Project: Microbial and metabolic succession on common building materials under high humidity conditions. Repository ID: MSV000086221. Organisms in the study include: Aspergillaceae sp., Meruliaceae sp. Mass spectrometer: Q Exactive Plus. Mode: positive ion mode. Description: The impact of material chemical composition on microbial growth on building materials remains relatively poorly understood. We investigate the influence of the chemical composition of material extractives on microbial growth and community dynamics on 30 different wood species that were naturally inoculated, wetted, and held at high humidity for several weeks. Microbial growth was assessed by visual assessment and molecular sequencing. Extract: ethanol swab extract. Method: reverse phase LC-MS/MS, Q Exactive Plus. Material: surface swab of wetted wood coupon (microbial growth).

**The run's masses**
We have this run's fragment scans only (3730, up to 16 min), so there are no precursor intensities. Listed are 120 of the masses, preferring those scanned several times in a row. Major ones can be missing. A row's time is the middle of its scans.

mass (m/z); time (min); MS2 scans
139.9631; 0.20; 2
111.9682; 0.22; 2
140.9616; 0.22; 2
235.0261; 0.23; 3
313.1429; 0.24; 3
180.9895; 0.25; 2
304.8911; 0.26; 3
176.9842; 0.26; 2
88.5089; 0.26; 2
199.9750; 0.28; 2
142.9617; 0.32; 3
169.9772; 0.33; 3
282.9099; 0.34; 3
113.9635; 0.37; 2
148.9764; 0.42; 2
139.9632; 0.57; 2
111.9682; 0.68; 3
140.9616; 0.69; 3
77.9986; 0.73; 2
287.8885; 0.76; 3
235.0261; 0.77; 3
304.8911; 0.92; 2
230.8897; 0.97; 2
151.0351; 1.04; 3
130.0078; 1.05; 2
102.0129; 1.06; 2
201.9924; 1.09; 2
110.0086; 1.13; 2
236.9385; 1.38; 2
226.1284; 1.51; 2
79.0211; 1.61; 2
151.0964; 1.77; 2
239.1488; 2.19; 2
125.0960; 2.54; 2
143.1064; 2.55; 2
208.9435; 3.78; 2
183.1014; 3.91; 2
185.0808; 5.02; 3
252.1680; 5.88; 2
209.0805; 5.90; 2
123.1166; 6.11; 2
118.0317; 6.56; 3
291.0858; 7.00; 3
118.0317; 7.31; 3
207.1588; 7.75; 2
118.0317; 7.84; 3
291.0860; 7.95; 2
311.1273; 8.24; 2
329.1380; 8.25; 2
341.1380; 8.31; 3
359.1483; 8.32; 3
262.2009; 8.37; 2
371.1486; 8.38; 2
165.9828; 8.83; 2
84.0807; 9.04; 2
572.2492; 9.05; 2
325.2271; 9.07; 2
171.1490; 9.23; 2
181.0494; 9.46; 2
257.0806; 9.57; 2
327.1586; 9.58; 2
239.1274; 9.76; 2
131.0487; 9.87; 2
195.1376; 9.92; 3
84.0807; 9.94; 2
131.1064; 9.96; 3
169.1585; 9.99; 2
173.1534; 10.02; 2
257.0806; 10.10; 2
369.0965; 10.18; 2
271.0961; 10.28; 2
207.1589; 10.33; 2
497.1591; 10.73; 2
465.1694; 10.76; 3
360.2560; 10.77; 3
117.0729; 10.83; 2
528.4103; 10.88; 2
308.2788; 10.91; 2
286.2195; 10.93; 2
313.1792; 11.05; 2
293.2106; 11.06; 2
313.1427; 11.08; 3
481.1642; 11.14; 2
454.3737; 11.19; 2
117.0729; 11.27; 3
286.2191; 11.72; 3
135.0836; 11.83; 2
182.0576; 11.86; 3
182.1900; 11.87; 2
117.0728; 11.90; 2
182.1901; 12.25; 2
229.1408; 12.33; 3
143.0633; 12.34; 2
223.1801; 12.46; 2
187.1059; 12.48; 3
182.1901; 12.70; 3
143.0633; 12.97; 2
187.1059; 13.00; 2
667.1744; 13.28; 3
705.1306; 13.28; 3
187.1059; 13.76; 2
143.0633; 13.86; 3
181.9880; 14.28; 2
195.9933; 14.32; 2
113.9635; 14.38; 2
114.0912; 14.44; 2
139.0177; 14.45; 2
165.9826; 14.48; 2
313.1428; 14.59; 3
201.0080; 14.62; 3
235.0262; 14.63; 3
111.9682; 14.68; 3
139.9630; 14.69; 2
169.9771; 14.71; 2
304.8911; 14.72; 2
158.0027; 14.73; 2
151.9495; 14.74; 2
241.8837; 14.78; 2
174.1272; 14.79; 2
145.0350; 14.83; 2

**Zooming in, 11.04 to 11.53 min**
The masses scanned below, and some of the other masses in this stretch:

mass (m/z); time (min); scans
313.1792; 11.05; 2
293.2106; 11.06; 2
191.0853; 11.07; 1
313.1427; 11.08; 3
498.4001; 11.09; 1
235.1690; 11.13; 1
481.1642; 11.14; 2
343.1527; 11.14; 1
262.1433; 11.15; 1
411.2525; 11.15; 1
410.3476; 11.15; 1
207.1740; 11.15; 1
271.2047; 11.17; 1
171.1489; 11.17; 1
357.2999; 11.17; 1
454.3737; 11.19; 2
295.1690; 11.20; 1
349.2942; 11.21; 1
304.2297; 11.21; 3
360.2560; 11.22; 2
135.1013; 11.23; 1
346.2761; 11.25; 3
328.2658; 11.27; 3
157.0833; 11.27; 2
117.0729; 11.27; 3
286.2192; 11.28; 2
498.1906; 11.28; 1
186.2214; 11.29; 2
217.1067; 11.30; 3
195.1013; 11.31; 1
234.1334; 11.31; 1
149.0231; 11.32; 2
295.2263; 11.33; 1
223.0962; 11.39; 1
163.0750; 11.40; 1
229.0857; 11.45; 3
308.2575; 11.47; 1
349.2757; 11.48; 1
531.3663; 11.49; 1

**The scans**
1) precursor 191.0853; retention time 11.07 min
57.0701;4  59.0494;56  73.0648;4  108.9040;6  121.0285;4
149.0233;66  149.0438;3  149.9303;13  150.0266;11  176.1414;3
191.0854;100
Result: By mass alone: 73.0648 C4H9O+, 59.0494 C3H7O+, 57.0701 C4H9+. No formula scored well. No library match.

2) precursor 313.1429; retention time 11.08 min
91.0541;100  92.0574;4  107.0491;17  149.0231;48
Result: [M+H]+ of C19H20O4: Benzyl butyl phthalate, CCCCOC(=O)c1ccccc1C(=O)OCc1ccccc1, or an isomer much like it. (p = 0.97).
Structure candidates for C19H20O4 [M+H]+, most likely first: Benzyl butyl phthalate, CCCCOC(=O)c1ccccc1C(=O)OCc1ccccc1 (0.48); not listed (0.52)
Fragment ions: 91.0541 C7H7+; 107.0491 C7H7O+; 149.0231 C8H5O3+

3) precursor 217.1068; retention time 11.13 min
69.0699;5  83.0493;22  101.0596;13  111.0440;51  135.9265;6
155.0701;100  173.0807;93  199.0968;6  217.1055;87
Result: The ion is C10H17O5+. (p = 0.99).
Fragment ions: 69.0699 C5H9+; 83.0493 C5H7O+; 101.0596 C5H9O2+; 111.0440 C6H7O2+; 155.0701 C8H11O3+ (C2H6O2 lost); 173.0807 C8H13O4+ (C2H4O lost); 199.0968 C10H15O4+ (H2O lost); 217.1055 C10H17O5+ (precursor)

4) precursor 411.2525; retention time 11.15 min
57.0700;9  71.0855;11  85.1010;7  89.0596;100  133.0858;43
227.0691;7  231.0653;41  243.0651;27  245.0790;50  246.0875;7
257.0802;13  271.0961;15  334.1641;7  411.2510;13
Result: Best ion formula, uncertain: C26H35O4+. (p = 0.60).
Fragment ions: 57.0700 C4H9+; 71.0855 C5H11+; 85.1010 C6H13+; 227.0691 C14H11O3+; 231.0653 C13H11O4+; 243.0651 C14H11O4+; 257.0802 C15H13O4+; 271.0961 C16H15O4+; 411.2510 C26H35O4+ (precursor)

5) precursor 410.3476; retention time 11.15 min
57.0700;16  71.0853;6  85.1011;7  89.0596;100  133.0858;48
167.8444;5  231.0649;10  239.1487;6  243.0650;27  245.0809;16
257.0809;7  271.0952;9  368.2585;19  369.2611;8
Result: [M+NH4]+ of C21H44O6; a weak lead is 2-[2-[2-[2-(2-undecoxyethoxy)ethoxy]ethoxy]ethoxy]ethanol, CCCCCCCCCCCOCCOCCOCCOCCOCCO or something close to it. (p = 0.50). Class: Organooxygen compounds.
Structure candidates for C21H44O6 [M+NH4]+, most likely first: 2-[2-[2-[2-(2-undecoxyethoxy)ethoxy]ethoxy]ethoxy]ethanol, CCCCCCCCCCCOCCOCCOCCOCCOCCO (0.40); not listed (0.60)
Fragment ions: 57.0700 C4H9+; 71.0853 C5H11+; 85.1011 C6H13+; 239.1487 C10H23O6+

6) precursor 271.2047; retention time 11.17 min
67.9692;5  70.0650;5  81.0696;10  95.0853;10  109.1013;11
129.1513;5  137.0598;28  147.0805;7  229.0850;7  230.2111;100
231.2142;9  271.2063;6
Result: The ion is C19H27O+. This scan alone may not settle the call. Much of the strong signal is not assigned to this ion.

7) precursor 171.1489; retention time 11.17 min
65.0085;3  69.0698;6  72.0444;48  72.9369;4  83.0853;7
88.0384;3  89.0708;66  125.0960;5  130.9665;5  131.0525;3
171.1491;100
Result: Likely formula C9H18N2O ([M+H]+, ion C9H19N2O+). (p = 0.88).
Structure candidates for C9H18N2O [M+H]+, most likely first: 3-Cyclohexyl-1,1-dimethylurea, CN(C)C(=O)NC1CCCCC1 (0.18); not listed (0.82)
Fragment ions: 69.0698 C5H9+; 72.0444 C3H6NO+ (C6H13N lost); 83.0853 C6H11+ (C3H8N2O lost); 89.0708 C3H9N2O+ (C6H10 lost); 125.0960 C8H13O+ (CH6N2 lost); 171.1491 C9H19N2O+ (precursor)

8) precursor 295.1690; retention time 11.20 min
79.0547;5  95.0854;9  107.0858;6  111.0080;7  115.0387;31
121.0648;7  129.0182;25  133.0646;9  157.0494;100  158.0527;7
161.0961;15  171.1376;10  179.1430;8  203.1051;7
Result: Best ion formula, uncertain: C20H23O2+. Another ion of the same compound would help confirm this. Much of the strong signal is not assigned to this ion.

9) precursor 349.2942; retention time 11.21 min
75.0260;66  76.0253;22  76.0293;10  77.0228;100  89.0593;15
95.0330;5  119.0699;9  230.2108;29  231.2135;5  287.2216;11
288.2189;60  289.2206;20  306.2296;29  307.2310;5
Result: By mass alone: 119.0699 C5H11O3+, 89.0593 C4H9O2+, 77.0228 C2H5O3+. Commonly read as 89.0593 (polyethylene glycol unit), though other structures fit. No formula scored well. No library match.

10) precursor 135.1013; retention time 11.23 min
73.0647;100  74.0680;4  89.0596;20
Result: Likely 2-(2-Ethoxyethoxy)ethanol, CCOCCOCCO (C6H14O3, [M+H]+). (p = 0.80). Class: Organooxygen compounds.
Structure candidates for C6H14O3 [M+H]+, most likely first: 2-(2-Ethoxyethoxy)ethanol, CCOCCOCCO (0.80); not listed (0.20)
Fragment ions: 73.0647 C4H9O+ (C2H6O2 lost); 89.0596 C4H9O2+ (C2H6O lost)

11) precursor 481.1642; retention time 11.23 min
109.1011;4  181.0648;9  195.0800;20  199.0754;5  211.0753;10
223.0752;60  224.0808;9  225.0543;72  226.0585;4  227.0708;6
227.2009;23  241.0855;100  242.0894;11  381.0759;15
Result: The ion is C30H25O6+. (p = 0.90).
Fragment ions: 109.1011 C8H13+; 181.0648 C13H9O+; 195.0800 C14H11O+; 199.0754 C13H11O2+; 211.0753 C14H11O2+; 223.0752 C15H11O2+; 225.0543 C14H9O3+; 227.0708 C14H11O3+; 241.0855 C15H13O3+; 381.0759 C24H13O5+

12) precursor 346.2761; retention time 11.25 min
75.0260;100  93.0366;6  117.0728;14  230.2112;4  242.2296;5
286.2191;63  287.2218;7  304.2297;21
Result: Precursor loses C3H6 to 304.2297. Ranked ion formulas (unconfirmed): C19H40NO2S+ 0.73. Top candidate: [M+H]+ of C19H39NO2S. If C19H40NO2S+: fragments: 304.2297 C16H34NO2S+, 286.2191 C16H32NOS+, 230.2112 C13H28NO2+, 117.0728 C6H13S+, 93.0366 C3H9OS+, 75.0260 C3H7S+. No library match.

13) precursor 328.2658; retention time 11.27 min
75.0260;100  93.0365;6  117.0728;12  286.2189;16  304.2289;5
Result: Precursor loses C3H6 to 286.2189. Ranked ion formulas (unconfirmed): C19H38NOS+ 0.51. Top candidate: [M+H]+ of C19H37NOS. If C19H38NOS+: fragments: 286.2189 C16H32NOS+, 117.0728 C6H13S+, 93.0365 C3H9OS+, 75.0260 C3H7S+. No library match.

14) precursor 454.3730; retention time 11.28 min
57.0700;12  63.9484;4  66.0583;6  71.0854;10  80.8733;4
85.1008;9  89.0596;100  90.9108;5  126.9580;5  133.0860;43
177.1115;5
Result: [M+NH4]+ of C23H48O7; a weak lead is CCCCCCCCCCCOCCOCCOCCOCCOCCOCCO or something close to it. (p = 0.65). Class: Organooxygen compounds.
Fragment ions: 57.0700 C4H9+; 71.0854 C5H11+; 85.1008 C6H13+; 89.0596 C4H9O2+; 133.0860 C6H13O3+; 177.1115 C8H17O4+

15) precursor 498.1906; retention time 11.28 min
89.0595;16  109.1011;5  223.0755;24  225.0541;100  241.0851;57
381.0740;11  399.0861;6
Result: Best ion formula, uncertain: C30H28NO6+. Another ion of the same compound would help confirm this. (p = 0.81).
Fragment ions: 109.1011 C8H13+; 223.0755 C15H11O2+; 225.0541 C14H9O3+; 241.0851 C15H13O3+; 381.0740 C24H13O5+; 399.0861 C24H15O6+ (C6H13N lost)

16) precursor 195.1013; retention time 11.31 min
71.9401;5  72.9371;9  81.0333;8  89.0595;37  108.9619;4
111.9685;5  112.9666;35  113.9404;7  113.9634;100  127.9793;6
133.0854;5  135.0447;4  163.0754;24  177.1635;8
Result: Likely formula C11H14O3 ([M+H]+, ion C11H15O3+). Much of the strong signal is not assigned to this ion.

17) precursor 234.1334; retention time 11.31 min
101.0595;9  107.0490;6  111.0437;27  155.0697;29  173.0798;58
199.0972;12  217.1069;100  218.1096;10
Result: The ion is C10H20NO5+. (p = 1.00).
Fragment ions: 101.0595 C5H9O2+; 107.0490 C7H7O+; 111.0437 C6H7O2+; 155.0697 C8H11O3+; 173.0798 C8H13O4+ (C2H7NO lost); 199.0972 C10H15O4+ (H2O + NH3 lost); 217.1069 C10H17O5+ (NH3 lost)

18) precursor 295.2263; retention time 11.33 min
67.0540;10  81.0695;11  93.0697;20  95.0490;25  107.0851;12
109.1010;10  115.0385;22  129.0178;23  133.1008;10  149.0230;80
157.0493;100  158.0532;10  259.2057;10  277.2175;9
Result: Best ion formula, uncertain: C18H31O3+.

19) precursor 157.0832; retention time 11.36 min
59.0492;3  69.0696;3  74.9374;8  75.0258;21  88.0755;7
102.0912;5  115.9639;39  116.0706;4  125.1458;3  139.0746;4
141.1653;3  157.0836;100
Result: By mass alone: 116.0706 C5H10NO2+, 88.0755 C4H10NO+, 59.0492 C3H7O+. No formula scored well. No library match.

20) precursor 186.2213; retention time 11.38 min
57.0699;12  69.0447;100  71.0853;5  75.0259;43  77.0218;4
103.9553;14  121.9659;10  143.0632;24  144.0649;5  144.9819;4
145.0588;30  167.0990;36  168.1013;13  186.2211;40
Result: Best ion formula, uncertain: C12H28N+. The call may need more than this one scan. Much of the strong signal is not assigned to this ion.

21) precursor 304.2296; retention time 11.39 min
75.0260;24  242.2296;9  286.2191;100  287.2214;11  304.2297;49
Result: Precursor loses H2O to 286.2191. Ranked ion formulas (unconfirmed): C16H34NO2S+ 0.75. Top candidate: [M+H]+ of C16H33NO2S. If C16H34NO2S+: assigned product ions: 286.2191 C16H32NOS+, 75.0260 C3H7S+. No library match.

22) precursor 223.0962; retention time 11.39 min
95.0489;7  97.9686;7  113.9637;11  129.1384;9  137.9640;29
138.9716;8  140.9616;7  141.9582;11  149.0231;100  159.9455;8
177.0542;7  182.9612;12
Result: Tentatively Diethyl phthalate, CCOC(=O)c1ccccc1C(=O)OCC (C12H14O4, [M+H]+). (p = 0.61). Class: Benzene and substituted derivatives.
Structure candidates for C12H14O4 [M+H]+, most likely first: Diethyl phthalate, CCOC(=O)c1ccccc1C(=O)OCC (0.61); not listed (0.39)
Fragment ions: 95.0489 C6H7O+; 149.0231 C8H5O3+ (C4H10O lost); 177.0542 C10H9O3+ (C2H6O lost)

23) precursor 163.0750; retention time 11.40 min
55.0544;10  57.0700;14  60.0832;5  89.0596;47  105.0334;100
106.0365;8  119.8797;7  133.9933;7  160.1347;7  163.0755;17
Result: The ion is C10H11O2+. (p = 1.00).
Structure candidates for C10H10O2 [M+H]+, most likely first: Benzoylacetone, CC(=O)CC(=O)c1ccccc1 (0.48); Allyl benzoate, C=CCOC(=O)c1ccccc1 (0.10); not listed (0.42)
Fragment ions: 55.0544 C4H7+; 105.0334 C7H5O+ (C3H6O lost); 163.0755 C10H11O2+ (precursor)

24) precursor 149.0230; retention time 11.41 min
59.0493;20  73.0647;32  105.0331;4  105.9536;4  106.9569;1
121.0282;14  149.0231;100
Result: The ion is C8H5O3+. This scan alone may not settle the call.

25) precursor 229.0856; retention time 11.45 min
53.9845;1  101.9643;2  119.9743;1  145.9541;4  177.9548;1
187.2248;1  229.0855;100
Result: The ion is C14H13O3+. This scan alone may not settle the call.

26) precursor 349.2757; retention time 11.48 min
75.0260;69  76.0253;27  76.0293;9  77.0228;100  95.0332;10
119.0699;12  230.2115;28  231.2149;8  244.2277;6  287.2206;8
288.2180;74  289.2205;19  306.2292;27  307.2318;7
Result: By mass alone: 119.0699 C5H11O3+, 77.0228 C2H5O3+. No formula scored well. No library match.

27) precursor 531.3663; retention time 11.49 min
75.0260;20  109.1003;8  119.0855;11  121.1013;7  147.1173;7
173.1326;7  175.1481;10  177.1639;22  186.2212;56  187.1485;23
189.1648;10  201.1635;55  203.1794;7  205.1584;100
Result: Best ion formula, uncertain: C32H51O6+. (p = 0.51).
Structure candidates for C32H50O6 [M+H]+, most likely first: 2 alpha-acetyl tomentic acid, CC(=O)OC1CC2(C)C(CCC3(C)C2CC=C2C4C(C(=O)O)(CCC(C)C4(C)O)CCC23C)C(C)(C)C1O (0.34); 3 beta-acetyl tormentic acid, CC(=O)OC1C(O)CC2(C)C(CCC3(C)C2CC=C2C4C(C(=O)O)(CCC(C)C4(C)O)CCC23C)C1(C)C (0.03); not listed (0.63)
Fragment ions: 109.1003 C8H13+; 119.0855 C9H11+; 121.1013 C9H13+; 147.1173 C11H15+; 173.1326 C13H17+; 175.1481 C13H19+; 177.1639 C13H21+; 187.1485 C14H19+; 201.1635 C15H21+; 203.1794 C15H23+; 205.1584 C14H21O+

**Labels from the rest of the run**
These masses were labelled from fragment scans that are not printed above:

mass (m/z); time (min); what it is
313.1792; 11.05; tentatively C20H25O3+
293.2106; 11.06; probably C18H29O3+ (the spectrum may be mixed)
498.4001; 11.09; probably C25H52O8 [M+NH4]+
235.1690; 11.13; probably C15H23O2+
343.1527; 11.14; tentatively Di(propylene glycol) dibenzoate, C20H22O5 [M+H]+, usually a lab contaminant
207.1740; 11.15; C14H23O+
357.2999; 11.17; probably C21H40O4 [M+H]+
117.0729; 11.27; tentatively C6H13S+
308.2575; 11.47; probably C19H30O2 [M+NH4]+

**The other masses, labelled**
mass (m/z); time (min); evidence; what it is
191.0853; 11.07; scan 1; unknown
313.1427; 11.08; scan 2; Benzyl butyl phthalate or an isomer, C19H20O4 [M+H]+, usually a lab contaminant
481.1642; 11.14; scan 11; C30H25O6+
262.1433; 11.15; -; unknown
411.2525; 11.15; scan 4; tentatively C26H35O4+
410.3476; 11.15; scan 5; tentatively 2-[2-[2-[2-(2-undecoxyethoxy)ethoxy]ethoxy]ethoxy]ethanol or an isomer, C21H44O6 [M+NH4]+, usually a lab contaminant
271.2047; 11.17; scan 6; probably C19H27O+ (the spectrum may be mixed)
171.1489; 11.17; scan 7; probably C9H18N2O [M+H]+
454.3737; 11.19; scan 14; tentatively CCCCCCCCCCCOCCOCCOCCOCCOCCOCCO or an isomer, C23H48O7 [M+NH4]+, usually a lab contaminant
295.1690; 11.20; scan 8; tentatively C20H23O2+ (the spectrum may be mixed)
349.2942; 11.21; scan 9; unknown
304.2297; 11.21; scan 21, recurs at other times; unknown (perhaps background, or a peak's tail)
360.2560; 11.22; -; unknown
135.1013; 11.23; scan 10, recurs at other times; likely 2-(2-Ethoxyethoxy)ethanol, C6H14O3 [M+H]+, usually a lab contaminant (perhaps background, or a peak's tail)
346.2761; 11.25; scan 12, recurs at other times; unknown (perhaps background, or a peak's tail)
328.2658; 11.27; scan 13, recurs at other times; unknown (perhaps background, or a peak's tail)
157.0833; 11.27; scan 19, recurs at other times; unknown (perhaps background, or a peak's tail)
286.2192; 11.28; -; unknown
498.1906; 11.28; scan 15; tentatively C30H28NO6+
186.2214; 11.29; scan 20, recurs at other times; tentatively C12H28N+ (the spectrum may be mixed) (perhaps background, or a peak's tail)
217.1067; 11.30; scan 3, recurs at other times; C10H17O5+ (perhaps background, or a peak's tail)
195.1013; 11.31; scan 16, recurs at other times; probably C11H14O3 [M+H]+ (the spectrum may be mixed) (perhaps background, or a peak's tail)
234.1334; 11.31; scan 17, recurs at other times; C10H20NO5+ (perhaps background, or a peak's tail)
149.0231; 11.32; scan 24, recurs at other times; probably C8H5O3+ (perhaps background, or a peak's tail)
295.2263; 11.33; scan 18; tentatively C18H31O3+
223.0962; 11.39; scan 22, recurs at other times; tentatively Diethyl phthalate, C12H14O4 [M+H]+, usually a lab contaminant (perhaps background, or a peak's tail)
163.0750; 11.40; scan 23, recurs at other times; C10H11O2+ (perhaps background, or a peak's tail)
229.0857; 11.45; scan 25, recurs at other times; probably C14H13O3+ (perhaps background, or a peak's tail)
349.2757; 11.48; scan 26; unknown
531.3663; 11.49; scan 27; tentatively C32H51O6+